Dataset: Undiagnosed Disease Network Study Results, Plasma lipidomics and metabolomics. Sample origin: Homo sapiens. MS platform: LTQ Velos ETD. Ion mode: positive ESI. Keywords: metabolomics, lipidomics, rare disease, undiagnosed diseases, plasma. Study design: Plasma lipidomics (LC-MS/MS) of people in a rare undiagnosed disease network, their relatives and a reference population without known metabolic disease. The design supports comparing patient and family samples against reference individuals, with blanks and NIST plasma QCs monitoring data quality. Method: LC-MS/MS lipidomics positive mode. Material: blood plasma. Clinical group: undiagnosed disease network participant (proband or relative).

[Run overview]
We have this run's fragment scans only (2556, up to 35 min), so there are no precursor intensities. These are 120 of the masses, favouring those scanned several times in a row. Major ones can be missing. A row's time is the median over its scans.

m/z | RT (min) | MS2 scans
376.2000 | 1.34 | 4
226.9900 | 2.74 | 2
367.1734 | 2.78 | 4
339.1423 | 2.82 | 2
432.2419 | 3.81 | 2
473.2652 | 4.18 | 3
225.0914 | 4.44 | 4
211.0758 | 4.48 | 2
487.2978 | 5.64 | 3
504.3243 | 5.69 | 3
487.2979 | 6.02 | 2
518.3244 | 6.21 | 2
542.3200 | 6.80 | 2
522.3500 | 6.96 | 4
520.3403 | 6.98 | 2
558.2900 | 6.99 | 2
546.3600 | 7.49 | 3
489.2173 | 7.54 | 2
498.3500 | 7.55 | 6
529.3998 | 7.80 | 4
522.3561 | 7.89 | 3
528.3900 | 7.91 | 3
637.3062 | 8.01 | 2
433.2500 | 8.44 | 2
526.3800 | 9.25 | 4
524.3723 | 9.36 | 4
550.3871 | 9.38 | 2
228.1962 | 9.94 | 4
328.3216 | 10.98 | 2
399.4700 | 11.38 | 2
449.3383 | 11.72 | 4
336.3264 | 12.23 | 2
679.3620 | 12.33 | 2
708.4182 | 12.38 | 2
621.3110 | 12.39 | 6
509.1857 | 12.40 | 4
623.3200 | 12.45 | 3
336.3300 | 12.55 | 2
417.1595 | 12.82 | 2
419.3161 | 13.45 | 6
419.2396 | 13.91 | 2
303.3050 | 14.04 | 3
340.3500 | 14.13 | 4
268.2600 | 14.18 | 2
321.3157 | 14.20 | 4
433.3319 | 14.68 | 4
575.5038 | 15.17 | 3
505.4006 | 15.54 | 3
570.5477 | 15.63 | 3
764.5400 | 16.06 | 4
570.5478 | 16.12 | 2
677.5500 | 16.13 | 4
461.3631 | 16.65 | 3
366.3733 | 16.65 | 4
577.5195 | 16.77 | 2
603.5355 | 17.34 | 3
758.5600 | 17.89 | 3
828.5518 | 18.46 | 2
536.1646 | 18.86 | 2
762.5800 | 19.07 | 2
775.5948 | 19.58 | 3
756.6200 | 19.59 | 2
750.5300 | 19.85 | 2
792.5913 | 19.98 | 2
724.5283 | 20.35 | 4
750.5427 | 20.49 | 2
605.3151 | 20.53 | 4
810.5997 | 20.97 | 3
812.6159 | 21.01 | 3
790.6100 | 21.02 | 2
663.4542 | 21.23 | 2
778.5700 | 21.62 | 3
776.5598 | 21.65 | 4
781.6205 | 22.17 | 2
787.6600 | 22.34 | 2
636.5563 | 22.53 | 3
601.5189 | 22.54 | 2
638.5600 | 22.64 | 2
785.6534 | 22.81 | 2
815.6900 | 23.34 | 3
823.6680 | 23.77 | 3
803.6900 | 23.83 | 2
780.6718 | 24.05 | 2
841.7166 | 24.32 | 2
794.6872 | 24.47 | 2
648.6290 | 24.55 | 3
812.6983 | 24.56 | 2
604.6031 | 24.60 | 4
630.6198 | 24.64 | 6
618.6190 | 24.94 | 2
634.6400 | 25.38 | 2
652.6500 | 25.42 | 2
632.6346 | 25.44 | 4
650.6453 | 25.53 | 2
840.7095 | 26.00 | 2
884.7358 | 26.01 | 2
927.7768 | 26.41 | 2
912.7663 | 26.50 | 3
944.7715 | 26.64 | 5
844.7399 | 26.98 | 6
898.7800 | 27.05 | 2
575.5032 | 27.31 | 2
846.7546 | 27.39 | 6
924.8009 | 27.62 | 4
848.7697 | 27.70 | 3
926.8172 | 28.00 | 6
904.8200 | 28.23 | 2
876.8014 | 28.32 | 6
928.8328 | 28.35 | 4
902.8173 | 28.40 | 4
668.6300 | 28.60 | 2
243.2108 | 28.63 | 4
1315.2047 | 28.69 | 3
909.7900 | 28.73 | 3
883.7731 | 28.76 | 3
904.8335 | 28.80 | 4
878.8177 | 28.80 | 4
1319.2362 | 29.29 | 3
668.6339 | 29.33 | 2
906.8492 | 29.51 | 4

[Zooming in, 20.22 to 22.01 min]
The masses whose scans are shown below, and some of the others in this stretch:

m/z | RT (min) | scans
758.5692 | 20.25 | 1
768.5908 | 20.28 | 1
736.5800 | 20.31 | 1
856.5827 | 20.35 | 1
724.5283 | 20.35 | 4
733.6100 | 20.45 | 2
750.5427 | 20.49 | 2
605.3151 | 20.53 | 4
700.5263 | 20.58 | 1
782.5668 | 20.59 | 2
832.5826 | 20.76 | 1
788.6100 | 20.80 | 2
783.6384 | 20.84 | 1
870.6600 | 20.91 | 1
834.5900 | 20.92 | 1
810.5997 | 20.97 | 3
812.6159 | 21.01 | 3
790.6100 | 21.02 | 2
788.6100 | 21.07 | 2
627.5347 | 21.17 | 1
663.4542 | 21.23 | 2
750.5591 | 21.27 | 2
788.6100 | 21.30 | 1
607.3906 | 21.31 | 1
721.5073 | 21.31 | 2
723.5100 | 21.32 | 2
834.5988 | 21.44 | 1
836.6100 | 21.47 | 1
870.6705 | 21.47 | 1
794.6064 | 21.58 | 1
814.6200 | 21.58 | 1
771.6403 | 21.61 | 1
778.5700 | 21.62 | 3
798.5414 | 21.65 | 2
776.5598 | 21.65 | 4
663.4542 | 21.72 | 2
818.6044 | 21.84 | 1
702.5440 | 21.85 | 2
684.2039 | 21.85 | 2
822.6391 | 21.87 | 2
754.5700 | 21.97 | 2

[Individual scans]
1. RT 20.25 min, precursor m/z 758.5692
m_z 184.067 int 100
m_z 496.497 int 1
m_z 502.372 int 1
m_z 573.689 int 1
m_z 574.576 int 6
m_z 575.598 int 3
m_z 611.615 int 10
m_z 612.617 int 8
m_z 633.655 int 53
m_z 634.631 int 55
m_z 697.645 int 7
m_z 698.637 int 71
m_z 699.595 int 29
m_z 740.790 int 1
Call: Best ion formula, uncertain: C42H81NO8P+. This scan alone may not settle the call. Some main peaks are unassigned, so the spectrum may be mixed.

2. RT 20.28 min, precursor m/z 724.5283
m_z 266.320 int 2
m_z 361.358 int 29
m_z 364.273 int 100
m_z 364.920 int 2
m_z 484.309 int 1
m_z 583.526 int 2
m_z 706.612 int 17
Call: Probably PE 36:3, C41H76NO8P, as [M+H-H2O]+. Confidence 0.82.

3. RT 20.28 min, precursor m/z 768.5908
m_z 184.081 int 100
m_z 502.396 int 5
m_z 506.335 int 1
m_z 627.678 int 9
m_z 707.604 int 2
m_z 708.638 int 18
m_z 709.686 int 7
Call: Best ion formula, uncertain: C44H83NO7P+. This scan alone may not settle the call.

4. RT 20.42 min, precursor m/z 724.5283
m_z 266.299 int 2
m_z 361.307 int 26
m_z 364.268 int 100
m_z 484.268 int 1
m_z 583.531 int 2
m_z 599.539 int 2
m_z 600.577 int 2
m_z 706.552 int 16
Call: Best ion formula, uncertain: C41H75NO7P+.

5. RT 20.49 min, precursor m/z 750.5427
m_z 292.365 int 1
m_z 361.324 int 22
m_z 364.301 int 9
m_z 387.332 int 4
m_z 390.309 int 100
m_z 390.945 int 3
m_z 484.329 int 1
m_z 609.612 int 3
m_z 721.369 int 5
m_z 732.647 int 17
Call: The ion is C43H77NO7P+. This scan alone may not settle the call.

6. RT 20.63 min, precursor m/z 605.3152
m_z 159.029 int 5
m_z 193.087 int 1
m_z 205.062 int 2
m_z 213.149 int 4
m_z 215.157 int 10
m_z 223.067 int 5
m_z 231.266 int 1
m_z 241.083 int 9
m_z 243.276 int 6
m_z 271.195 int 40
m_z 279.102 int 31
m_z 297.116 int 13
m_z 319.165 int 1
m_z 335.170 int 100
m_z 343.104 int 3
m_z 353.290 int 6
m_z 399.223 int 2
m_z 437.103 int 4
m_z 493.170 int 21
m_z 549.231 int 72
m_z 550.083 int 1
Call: [M+H]+ of C33H50O6P2, probably Bis (2,4-di-tert-butylphenyl) pentaerythritol diphosphite, CC(C)(C)c1ccc(OP2OCC3(CO2)COP(Oc2ccc(C(C)(C)C)cc2C(C)(C)C)OC3)c(C(C)(C)C)c1. This scan alone may not settle the call. Confidence 0.73.
Assigned peaks: m/z 279.102 C18H15O3+
Chance of each structure for C33H50O6P2 [M+H]+: 73% Bis (2,4-di-tert-butylphenyl) pentaerythritol diphosphite, CC(C)(C)c1ccc(OP2OCC3(CO2)COP(Oc2ccc(C(C)(C)C)cc2C(C)(C)C)OC3)c(C(C)(C)C)c1; 27% not listed

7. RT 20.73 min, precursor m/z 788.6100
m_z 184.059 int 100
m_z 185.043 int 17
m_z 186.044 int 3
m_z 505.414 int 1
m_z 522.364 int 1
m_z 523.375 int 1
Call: Best ion formula, uncertain: C44H85NO8P+. The selected precursor is its M+2 isotope peak.

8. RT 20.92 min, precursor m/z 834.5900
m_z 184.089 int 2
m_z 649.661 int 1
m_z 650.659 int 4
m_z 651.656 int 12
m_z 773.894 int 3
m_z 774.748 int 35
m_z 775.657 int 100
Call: Best ion formula, uncertain: C46H84NNaO8P+. The selected precursor is its M+2 isotope peak.

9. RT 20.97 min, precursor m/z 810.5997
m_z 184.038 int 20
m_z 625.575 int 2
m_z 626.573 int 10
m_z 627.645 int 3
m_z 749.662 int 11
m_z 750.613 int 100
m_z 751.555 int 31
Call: Ion C46H85NO8P+, likely [M+H]+ of C46H84NO8P; structure open. Confidence 0.72.
Assigned peaks: m/z 751.555 C43H78NO7P+•; m/z 626.573 C38H76NO5+; m/z 184.038 C4H11NO5P+

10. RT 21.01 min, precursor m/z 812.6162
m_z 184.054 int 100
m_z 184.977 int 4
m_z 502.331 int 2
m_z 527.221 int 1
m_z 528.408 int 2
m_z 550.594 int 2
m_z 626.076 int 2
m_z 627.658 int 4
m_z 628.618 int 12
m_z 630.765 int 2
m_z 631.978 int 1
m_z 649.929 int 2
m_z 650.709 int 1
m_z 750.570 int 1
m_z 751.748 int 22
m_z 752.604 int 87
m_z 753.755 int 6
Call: The ion is C46H87NO8P+. This scan alone may not settle the call.

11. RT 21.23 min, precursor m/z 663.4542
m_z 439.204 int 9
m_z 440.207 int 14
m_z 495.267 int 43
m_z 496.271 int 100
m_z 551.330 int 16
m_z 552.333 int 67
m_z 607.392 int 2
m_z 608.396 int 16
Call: [M+H]+ of C42H63O4P, probably Tris(2,4-di-tert-butylphenyl)phosphate, CC(C)(C)c1ccc(OP(=O)(Oc2ccc(C(C)(C)C)cc2C(C)(C)C)Oc2ccc(C(C)(C)C)cc2C(C)(C)C)c(C(C)(C)C)c1.

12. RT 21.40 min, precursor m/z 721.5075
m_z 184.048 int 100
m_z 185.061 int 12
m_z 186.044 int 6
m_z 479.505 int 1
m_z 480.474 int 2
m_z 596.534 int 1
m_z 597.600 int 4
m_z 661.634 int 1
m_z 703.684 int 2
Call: Best ion formula, uncertain: C38H73O12+. This scan alone may not settle the call. Some main peaks are unassigned, so the spectrum may be mixed.

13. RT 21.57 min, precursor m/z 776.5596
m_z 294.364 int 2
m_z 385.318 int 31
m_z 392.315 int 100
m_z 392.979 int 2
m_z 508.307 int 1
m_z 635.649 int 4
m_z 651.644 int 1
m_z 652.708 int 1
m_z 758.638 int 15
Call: The ion is C45H79NO7P+. This scan alone may not settle the call. Confidence 0.90.
Assigned peaks: m/z 392.315 C24H42NO3+

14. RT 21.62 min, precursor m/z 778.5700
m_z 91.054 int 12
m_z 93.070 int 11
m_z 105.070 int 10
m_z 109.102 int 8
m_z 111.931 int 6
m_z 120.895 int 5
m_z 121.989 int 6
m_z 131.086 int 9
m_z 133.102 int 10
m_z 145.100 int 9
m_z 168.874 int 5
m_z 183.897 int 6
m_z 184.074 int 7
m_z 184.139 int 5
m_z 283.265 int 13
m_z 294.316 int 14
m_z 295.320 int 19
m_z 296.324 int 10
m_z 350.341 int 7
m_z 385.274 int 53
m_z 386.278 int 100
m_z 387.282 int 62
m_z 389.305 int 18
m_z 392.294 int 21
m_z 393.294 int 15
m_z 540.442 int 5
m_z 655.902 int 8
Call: Best ion formula, uncertain: C45H81NO7P+. This scan alone may not settle the call. Confidence 0.71.
Assigned peaks: m/z 389.305 C25H41O3+; m/z 350.341 C23H44NO+; m/z 294.316 C20H40N+; m/z 283.265 C18H35O2+; m/z 184.074 C5H15NO4P+; m/z 133.102 C10H13+; m/z 131.086 C10H11+; m/z 109.102 C8H13+; m/z 105.070 C8H9+; m/z 93.070 C7H9+; m/z 91.054 C7H7+

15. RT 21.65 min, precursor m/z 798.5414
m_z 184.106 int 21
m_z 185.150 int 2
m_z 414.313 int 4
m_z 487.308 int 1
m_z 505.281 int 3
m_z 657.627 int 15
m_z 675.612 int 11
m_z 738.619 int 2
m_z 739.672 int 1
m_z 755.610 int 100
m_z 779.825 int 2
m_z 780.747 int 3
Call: The ion is C45H78NNaO7P+. This scan alone may not settle the call. Some main peaks are unassigned, so the spectrum may be mixed.

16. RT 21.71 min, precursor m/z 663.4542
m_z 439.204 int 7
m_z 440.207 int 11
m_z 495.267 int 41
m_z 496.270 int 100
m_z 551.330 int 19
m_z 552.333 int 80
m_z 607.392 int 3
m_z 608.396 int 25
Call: [M+H]+ of C42H63O4P, probably Tris(2,4-di-tert-butylphenyl)phosphate, CC(C)(C)c1ccc(OP(=O)(Oc2ccc(C(C)(C)C)cc2C(C)(C)C)Oc2ccc(C(C)(C)C)cc2C(C)(C)C)c(C(C)(C)C)c1.

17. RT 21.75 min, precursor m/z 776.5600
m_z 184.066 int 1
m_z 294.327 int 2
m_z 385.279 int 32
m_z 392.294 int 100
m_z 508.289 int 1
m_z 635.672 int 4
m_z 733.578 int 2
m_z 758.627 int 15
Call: Best ion formula, uncertain: C45H79NO7P+. This scan alone may not settle the call. Confidence 0.75.
Assigned peaks: m/z 385.279 C28H35N+•

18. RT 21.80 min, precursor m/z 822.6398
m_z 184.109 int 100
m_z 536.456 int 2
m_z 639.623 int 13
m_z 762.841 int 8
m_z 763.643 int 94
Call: Ion C48H89NO7P+, likely [M+H]+ of C48H88NO7P; structure open. This scan alone may not settle the call. Confidence 0.73.
Assigned peaks: m/z 184.109 C6H19NO3P+

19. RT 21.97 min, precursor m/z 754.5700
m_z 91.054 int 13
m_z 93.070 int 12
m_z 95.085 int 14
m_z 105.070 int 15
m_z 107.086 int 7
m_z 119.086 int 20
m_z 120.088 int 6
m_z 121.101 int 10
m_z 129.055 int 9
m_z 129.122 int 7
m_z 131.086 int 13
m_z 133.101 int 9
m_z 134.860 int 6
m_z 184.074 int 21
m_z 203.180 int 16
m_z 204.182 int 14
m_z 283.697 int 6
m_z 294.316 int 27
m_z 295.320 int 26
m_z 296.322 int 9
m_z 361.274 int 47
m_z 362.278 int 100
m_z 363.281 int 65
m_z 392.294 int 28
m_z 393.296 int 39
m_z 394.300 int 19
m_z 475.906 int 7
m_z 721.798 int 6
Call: By mass alone: 133.101 C10H13+, 131.086 C10H11+, 129.055 C6H9O3+, 121.101 C9H13+, 119.086 C9H11+, 107.086 C8H11+, 105.070 C8H9+, 95.085 C7H11+, 93.070 C7H9+, 91.054 C7H7+.

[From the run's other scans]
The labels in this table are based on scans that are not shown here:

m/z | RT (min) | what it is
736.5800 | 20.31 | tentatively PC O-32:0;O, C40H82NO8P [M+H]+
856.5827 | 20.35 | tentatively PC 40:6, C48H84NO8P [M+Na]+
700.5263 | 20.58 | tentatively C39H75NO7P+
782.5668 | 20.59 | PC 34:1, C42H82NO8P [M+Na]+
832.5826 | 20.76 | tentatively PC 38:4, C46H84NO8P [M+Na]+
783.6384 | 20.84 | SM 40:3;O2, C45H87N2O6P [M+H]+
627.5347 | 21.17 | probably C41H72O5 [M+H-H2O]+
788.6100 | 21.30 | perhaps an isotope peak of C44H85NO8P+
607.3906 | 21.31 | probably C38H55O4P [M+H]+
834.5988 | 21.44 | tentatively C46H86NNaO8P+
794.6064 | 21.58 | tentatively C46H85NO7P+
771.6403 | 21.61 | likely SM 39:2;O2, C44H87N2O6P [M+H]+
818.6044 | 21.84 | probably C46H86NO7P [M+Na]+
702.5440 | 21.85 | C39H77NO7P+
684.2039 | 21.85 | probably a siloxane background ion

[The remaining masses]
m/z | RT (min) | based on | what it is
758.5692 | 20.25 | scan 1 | tentatively C42H81NO8P+ (the spectrum may be mixed)
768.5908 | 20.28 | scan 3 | tentatively C44H83NO7P+
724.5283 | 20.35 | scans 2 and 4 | likely PE 36:3, C41H76NO8P [M+H-H2O]+
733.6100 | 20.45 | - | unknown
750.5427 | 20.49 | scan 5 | probably C43H77NO7P+
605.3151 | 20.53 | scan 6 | likely Bis (2,4-di-tert-butylphenyl) pentaerythritol diphosphite, C33H50O6P2 [M+H]+, usually a lab contaminant
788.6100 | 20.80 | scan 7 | perhaps an isotope peak of C44H85NO8P+
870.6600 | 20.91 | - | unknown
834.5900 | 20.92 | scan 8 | perhaps an isotope peak of C46H84NNaO8P+
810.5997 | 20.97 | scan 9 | probably C46H84NO8P [M+H]+
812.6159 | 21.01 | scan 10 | probably C46H87NO8P+
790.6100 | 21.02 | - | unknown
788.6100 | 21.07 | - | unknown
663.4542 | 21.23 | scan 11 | likely Tris(2,4-di-tert-butylphenyl)phosphate, C42H63O4P [M+H]+, usually a lab contaminant
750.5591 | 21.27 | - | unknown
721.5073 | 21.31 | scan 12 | tentatively C38H73O12+ (the spectrum may be mixed)
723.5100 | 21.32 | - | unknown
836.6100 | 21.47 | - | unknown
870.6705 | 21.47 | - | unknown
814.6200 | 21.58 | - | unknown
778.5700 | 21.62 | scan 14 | tentatively C45H81NO7P+
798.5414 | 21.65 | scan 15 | probably C45H78NNaO7P+ (the spectrum may be mixed)
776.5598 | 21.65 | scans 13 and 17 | probably C45H79NO7P+
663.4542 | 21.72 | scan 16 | likely Tris(2,4-di-tert-butylphenyl)phosphate, C42H63O4P [M+H]+, usually a lab contaminant
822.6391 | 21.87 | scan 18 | probably C48H88NO7P [M+H]+
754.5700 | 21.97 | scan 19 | unknown